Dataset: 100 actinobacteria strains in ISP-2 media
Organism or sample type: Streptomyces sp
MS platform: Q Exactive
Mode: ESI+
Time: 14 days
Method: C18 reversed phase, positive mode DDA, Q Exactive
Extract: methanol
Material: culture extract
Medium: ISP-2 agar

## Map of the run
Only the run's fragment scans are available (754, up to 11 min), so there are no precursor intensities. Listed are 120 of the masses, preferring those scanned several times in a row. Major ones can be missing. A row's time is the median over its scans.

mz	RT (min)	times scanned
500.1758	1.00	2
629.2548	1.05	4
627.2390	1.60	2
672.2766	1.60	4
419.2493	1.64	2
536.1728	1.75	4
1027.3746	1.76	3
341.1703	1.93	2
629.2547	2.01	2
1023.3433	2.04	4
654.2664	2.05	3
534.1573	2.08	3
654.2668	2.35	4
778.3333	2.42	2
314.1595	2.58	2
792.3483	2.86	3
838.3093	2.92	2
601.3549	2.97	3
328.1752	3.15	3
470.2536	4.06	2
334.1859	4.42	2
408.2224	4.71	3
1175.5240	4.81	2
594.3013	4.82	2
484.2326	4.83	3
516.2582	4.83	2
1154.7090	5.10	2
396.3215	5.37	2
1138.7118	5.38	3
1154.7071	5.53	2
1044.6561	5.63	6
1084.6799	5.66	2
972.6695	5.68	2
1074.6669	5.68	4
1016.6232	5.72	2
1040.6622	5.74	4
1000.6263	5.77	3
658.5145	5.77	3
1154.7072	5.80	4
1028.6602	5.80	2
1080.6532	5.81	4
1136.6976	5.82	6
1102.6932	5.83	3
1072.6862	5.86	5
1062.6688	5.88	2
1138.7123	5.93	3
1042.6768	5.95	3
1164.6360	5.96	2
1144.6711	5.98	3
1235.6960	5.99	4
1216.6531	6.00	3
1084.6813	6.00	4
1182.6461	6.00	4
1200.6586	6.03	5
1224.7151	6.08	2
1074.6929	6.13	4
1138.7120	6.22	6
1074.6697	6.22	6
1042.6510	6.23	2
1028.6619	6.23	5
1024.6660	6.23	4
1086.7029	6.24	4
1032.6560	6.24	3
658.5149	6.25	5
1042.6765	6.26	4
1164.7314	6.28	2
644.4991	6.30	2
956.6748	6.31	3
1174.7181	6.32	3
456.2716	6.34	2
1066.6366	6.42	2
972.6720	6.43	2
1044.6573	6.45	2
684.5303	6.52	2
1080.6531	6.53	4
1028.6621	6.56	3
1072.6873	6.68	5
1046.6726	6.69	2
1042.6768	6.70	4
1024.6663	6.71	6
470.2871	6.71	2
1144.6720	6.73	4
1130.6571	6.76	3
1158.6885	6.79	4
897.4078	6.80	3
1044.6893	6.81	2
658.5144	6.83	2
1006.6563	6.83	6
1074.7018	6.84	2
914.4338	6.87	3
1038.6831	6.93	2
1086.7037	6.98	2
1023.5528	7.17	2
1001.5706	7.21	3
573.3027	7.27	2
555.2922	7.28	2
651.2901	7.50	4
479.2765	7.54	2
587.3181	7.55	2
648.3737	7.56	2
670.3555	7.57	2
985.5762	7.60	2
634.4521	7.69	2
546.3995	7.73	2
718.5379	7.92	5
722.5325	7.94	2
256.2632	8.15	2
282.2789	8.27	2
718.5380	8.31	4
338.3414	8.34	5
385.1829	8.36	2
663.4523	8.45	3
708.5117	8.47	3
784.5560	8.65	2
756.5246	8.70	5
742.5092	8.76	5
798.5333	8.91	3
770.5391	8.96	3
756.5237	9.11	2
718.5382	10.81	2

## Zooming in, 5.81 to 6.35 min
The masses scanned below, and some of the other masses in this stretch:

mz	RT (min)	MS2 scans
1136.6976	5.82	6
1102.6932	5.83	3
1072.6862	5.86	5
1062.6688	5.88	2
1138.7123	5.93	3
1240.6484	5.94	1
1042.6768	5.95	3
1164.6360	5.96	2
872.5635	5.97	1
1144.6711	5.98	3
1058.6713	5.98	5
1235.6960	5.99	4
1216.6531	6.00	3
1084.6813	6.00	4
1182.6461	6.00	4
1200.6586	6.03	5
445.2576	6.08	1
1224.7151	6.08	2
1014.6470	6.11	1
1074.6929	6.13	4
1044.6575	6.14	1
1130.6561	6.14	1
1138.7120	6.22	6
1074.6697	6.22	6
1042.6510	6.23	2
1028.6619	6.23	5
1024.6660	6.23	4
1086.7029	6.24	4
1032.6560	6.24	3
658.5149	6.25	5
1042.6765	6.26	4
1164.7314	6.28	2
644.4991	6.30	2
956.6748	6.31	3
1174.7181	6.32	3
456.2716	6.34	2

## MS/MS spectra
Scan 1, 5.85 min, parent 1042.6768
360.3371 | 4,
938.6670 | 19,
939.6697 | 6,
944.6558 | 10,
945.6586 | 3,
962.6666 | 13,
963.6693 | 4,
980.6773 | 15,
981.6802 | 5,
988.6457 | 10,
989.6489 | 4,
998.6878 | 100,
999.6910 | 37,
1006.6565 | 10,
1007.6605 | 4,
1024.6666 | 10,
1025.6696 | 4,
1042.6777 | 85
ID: Likely formula C54H95N3O16 ([M+H]+, ion C54H96N3O16+). (p = 0.93).
Fragment ions: 1042.6777 C54H96N3O16+ precursor; 1024.6666 C54H94N3O15+; 1006.6565 C54H92N3O14+; 998.6878 C53H96N3O14+; 988.6457 C54H90N3O13+; 980.6773 C53H94N3O13+; 962.6666 C53H92N3O12+; 944.6558 C53H90N3O11+; 938.6670 C51H92N3O12+

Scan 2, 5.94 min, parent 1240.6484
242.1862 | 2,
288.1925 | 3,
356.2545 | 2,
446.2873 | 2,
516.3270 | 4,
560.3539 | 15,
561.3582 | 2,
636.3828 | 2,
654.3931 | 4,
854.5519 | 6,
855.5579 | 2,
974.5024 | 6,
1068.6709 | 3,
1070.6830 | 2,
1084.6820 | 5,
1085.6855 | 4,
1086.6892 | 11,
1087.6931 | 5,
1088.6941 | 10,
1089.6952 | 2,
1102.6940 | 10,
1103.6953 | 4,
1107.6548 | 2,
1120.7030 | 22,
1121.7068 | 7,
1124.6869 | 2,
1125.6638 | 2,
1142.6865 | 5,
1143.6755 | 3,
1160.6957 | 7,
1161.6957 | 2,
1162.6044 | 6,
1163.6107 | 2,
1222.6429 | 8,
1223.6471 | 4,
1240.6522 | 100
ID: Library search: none. No formula scored well. Mass differences fit C6H6 to 1162.6044, SO3 to 1160.6957.

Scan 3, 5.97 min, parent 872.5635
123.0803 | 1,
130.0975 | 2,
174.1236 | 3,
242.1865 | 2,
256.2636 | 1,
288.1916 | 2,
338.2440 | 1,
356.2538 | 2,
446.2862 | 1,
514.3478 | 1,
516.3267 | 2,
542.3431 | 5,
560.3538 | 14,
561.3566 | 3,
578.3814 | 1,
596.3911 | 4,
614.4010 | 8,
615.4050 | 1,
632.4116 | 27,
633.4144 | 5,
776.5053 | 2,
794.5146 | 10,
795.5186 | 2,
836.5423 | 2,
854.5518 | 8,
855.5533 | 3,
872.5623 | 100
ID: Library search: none. No formula scored well. Mass differences fit H2O to 854.5518, C6H6 to 794.5146.

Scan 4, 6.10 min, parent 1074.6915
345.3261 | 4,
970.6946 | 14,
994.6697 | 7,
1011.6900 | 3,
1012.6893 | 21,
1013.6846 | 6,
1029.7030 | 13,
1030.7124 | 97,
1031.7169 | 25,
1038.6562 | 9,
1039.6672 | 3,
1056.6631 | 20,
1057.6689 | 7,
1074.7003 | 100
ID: Tentative composition C55H98N3O17+. The selected precursor is its M+2 isotope peak.

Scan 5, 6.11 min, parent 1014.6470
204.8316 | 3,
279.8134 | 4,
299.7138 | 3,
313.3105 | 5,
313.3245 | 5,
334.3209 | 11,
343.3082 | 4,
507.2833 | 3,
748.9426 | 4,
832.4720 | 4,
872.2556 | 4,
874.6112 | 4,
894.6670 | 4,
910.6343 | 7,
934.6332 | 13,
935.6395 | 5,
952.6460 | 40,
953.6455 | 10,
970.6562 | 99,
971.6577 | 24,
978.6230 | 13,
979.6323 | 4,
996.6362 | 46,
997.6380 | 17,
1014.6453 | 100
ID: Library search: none. No formula scored well. Mass differences fit H2O to 996.6362, 2 H2O to 978.6230, CO2 to 970.6562.

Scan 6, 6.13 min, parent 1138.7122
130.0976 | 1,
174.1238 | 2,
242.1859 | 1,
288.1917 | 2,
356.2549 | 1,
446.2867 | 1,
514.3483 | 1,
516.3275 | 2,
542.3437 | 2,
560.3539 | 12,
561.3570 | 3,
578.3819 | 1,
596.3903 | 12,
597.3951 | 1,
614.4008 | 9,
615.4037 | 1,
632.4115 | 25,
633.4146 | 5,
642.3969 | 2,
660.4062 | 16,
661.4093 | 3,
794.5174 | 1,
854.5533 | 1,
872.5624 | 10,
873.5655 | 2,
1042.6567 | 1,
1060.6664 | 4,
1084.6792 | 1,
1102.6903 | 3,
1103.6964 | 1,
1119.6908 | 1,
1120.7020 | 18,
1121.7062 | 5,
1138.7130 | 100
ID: Tentative composition C63H100N3O15+. (p = 0.51).
Fragment ions: 1138.7130 C63H100N3O15+ precursor; 1120.7020 C63H98N3O14+; 1102.6903 C63H96N3O13+; 1084.6792 C63H94N3O12+; 1060.6664 C57H94N3O15+; 660.4062 C32H58N3O11+; 632.4115 C31H58N3O10+; 446.2867 C21H40N3O7+; 356.2549 C18H34N3O4+; 288.1917 C13H26N3O4+; 242.1859 C12H24N3O2+; 174.1238 C7H16N3O2+; 130.0976 C5H12N3O+

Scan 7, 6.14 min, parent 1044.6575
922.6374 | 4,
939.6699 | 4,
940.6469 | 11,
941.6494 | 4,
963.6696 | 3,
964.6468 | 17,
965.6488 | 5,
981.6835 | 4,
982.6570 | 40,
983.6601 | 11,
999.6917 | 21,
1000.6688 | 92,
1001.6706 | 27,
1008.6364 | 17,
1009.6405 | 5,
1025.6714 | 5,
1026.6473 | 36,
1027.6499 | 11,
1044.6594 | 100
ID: [M+H]+ of C53H93N3O17; a weak lead is Neocopiamycin A, CC(CCCC=CCCCNC(=N)N)CC(C)C1OC(=O)C=CC(C)C(O)CC(O)C(C)C(O)CCC(C)C(O)CC2(O)OC(CC(OC(=O)CC(=O)O)CC(O)CC(O)C(C)C(O)C=CC1C)CC(O)C2O or something close to it. (p = 0.53).
Fragment ions: 1044.6594 C53H94N3O17+ precursor; 1026.6473 C53H92N3O16+; 1008.6364 C53H90N3O15+; 1000.6688 C52H94N3O15+; 982.6570 C52H92N3O14+; 964.6468 C52H90N3O13+; 940.6469 C50H90N3O13+
Candidates for C53H93N3O17 [M+H]+, with the chance of each: Neocopiamycin A, CC(CCCC=CCCCNC(=N)N)CC(C)C1OC(=O)C=CC(C)C(O)CC(O)C(C)C(O)CCC(C)C(O)CC2(O)OC(CC(OC(=O)CC(=O)O)CC(O)CC(O)C(C)C(O)C=CC1C)CC(O)C2O: 0.45; CNC(=N)NCCCC=CCCCC(C)CC(C)C1CC=CC(O)C(C)C(O)CC(O)CC(OC(=O)CC(=O)O)CC2CC(O)C(O)C(O)(CC(O)C(C)CCC(O)C(C)C(O)CC(O)C(C)C=CC(=O)O1)O2 (in silico): 0.03; other: 0.52

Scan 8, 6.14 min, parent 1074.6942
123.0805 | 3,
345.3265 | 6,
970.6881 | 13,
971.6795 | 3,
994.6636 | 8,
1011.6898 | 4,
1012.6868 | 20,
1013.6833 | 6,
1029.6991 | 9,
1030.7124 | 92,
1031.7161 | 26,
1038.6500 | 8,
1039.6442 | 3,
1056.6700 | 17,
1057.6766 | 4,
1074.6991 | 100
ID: Tentative composition C55H98N3O17+. The selected precursor is its M+2 isotope peak.

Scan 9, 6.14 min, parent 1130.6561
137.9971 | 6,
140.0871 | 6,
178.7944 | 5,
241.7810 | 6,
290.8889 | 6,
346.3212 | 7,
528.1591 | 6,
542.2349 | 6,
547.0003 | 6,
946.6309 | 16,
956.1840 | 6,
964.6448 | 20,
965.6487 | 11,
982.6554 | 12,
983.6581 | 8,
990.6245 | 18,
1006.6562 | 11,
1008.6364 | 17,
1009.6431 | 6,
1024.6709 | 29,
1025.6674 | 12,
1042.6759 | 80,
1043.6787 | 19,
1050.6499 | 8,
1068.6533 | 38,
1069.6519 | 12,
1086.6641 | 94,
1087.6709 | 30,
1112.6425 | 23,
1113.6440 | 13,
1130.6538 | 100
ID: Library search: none. No formula scored well. Mass differences fit H2O to 1112.6425, CO2 to 1086.6641.

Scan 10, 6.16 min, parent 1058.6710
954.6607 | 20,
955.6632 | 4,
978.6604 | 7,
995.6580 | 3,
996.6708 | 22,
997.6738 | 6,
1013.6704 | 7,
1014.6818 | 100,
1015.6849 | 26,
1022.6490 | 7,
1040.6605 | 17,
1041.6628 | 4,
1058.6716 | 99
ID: Likely Niphithricin A, Copiamycin, CNC(=N)NCCCC=CCCCC(C)CC(C)C1OC(=O)C=CC(C)C(O)CC(O)C(C)C(O)CCC(C)C(O)CC2(O)OC(CC(OC(=O)CC(=O)O)CC(O)CC(O)C(C)C(O)C=CC1C)CC(O)C2O or a close isomer (C54H95N3O17, [M+H]+). (p = 0.77). Likely class: Macrolides and analogues.
Fragment ions: 1058.6716 C54H96N3O17+ precursor; 1040.6605 C54H94N3O16+; 1022.6490 C54H92N3O15+; 1014.6818 C53H96N3O15+; 996.6708 C53H94N3O14+; 978.6604 C53H92N3O13+; 954.6607 C51H92N3O13+
Candidates for C54H95N3O17 [M+H]+, with the chance of each: Niphithricin A, Copiamycin, CNC(=N)NCCCC=CCCCC(C)CC(C)C1OC(=O)C=CC(C)C(O)CC(O)C(C)C(O)CCC(C)C(O)CC2(O)OC(CC(OC(=O)CC(=O)O)CC(O)CC(O)C(C)C(O)C=CC1C)CC(O)C2O: 0.36; other: 0.64

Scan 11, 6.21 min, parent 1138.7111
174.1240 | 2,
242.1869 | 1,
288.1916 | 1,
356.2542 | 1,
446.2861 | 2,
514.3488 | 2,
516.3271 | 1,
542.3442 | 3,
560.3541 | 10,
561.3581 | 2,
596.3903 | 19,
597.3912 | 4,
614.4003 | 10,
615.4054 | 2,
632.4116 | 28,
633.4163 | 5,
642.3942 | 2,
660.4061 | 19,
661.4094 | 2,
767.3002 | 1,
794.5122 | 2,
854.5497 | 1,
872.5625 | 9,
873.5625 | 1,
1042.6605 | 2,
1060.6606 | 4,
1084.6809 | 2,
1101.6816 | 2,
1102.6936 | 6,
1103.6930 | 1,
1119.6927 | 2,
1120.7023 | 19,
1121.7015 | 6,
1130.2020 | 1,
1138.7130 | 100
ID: Tentative composition C63H100N3O15+. (p = 0.51).
Fragment ions: 1138.7130 C63H100N3O15+ precursor; 1120.7023 C63H98N3O14+; 1102.6936 C63H96N3O13+; 1084.6809 C63H94N3O12+; 1060.6606 C61H92N2O13+•; 873.5625 C52H77N2O9+; 854.5497 C48H76N3O10+; 660.4061 C32H58N3O11+; 642.3942 C32H56N3O10+; 632.4116 C31H58N3O10+; 356.2542 C18H34N3O4+; 288.1916 C13H26N3O4+; 242.1869 C12H24N3O2+; 174.1240 C7H16N3O2+

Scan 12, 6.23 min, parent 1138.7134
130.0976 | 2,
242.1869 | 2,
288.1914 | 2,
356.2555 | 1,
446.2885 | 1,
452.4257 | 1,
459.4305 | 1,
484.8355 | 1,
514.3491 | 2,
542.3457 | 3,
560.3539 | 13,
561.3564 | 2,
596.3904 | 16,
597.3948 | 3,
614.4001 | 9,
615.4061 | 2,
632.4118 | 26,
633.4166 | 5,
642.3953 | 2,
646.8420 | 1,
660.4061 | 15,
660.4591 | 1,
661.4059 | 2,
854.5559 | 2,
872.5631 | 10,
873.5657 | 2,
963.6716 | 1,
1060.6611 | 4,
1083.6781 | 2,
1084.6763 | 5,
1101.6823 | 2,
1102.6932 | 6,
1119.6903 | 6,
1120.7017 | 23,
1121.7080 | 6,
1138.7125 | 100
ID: Tentative composition C63H100N3O15+. (p = 0.51).
Fragment ions: 1138.7125 C63H100N3O15+ precursor; 1120.7017 C63H98N3O14+; 1119.6903 C63H97N3O14+•; 1102.6932 C63H96N3O13+; 1084.6763 C60H96N2O15+•; 1083.6781 C60H95N2O15+; 1060.6611 C61H92N2O13+•; 660.4061 C32H58N3O11+; 642.3953 C32H56N3O10+; 632.4118 C31H58N3O10+; 459.4305 C30H55N2O+; 446.2885 C26H40NO5+; 288.1914 C13H26N3O4+; 242.1869 C12H24N3O2+; 130.0976 C5H12N3O+

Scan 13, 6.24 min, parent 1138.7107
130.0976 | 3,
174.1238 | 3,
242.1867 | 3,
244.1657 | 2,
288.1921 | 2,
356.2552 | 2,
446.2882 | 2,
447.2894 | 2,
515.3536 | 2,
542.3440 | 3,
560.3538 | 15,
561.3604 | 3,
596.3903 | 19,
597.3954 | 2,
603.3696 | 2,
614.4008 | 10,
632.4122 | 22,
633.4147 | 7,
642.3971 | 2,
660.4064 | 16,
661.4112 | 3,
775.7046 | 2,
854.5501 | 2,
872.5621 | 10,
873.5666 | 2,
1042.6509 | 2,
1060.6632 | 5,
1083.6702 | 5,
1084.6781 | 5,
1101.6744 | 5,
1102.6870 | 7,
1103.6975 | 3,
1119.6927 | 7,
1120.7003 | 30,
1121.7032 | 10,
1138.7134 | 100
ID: Tentative composition C63H100N3O15+. (p = 0.51).
Fragment ions: 1138.7134 C63H100N3O15+ precursor; 1120.7003 C63H98N3O14+; 1119.6927 C63H97N3O14+•; 1084.6781 C63H94N3O12+; 1083.6702 C60H95N2O15+; 1060.6632 C57H94N3O15+; 1042.6509 C58H92NO15+; 854.5501 C48H76N3O10+; 660.4064 C32H58N3O11+; 447.2894 C30H39O3+; 356.2552 C18H34N3O4+; 288.1921 C13H26N3O4+; 244.1657 C11H22N3O3+; 242.1867 C12H24N3O2+; 174.1238 C7H16N3O2+; 130.0976 C5H12N3O+

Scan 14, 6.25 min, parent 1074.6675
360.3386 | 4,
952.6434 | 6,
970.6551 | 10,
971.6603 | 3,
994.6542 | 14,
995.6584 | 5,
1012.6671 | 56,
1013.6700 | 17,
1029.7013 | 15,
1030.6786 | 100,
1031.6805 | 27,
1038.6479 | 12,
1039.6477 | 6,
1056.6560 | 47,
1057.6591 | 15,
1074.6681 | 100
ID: Tentative composition C54H96N3O18+. (p = 0.61).
Fragment ions: 1074.6681 C54H96N3O18+ precursor; 1056.6560 C54H94N3O17+; 1038.6479 C54H92N3O16+; 1030.6786 C53H96N3O16+; 1012.6671 C53H94N3O15+; 994.6542 C53H92N3O14+; 970.6551 C51H92N3O14+; 952.6434 C51H90N3O13+

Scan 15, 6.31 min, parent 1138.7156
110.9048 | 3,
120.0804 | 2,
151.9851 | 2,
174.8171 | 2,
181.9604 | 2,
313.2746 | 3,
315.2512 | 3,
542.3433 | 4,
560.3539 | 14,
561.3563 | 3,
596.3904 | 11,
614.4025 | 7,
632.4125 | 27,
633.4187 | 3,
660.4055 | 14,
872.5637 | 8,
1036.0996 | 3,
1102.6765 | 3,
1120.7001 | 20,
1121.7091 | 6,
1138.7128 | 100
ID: Tentative composition C63H100N3O15+. (p = 0.51).
Fragment ions: 1138.7128 C63H100N3O15+ precursor; 1121.7091 C63H99N3O14+•; 1120.7001 C63H98N3O14+; 660.4055 C32H58N3O11+; 313.2746 C19H37O3+; 120.0804 C8H10N+

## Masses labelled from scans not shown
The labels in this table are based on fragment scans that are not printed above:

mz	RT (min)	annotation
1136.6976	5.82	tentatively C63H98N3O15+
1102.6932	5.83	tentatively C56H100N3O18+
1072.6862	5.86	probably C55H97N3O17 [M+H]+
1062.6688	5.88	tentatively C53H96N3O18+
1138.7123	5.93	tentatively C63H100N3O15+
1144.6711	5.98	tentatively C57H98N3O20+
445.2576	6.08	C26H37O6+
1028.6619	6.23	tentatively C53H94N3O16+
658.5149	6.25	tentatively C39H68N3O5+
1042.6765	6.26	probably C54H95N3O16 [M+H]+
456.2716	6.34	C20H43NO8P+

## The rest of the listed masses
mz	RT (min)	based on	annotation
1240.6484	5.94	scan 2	unknown
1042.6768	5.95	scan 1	probably C54H95N3O16 [M+H]+
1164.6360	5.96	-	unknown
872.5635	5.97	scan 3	unknown
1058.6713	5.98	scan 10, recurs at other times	likely Niphithricin A, Copiamycin or an isomer, C54H95N3O17 [M+H]+ (perhaps background, or a peak's tail)
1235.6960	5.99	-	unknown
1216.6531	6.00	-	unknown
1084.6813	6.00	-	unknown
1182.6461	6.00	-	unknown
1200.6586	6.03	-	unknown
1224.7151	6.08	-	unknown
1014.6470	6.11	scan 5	unknown
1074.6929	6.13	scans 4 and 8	perhaps an isotope peak of C55H98N3O17+
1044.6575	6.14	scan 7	tentatively Neocopiamycin A or an isomer, C53H93N3O17 [M+H]+
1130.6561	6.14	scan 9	unknown
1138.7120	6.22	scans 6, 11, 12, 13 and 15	tentatively C63H100N3O15+
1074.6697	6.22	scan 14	tentatively C54H96N3O18+
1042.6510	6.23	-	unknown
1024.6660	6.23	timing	probably [M+H-H2O]+ of the molecule that gives 1042.6765 (C54H95N3O16)
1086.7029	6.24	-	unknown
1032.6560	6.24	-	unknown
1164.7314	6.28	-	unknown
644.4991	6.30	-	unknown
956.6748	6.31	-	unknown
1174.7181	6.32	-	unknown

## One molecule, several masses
- At 6.26 min, 2 masses probably come from one molecule, C54H95N3O16: 1042.6765 [M+H]+ and 1024.6660 [M+H-H2O]+.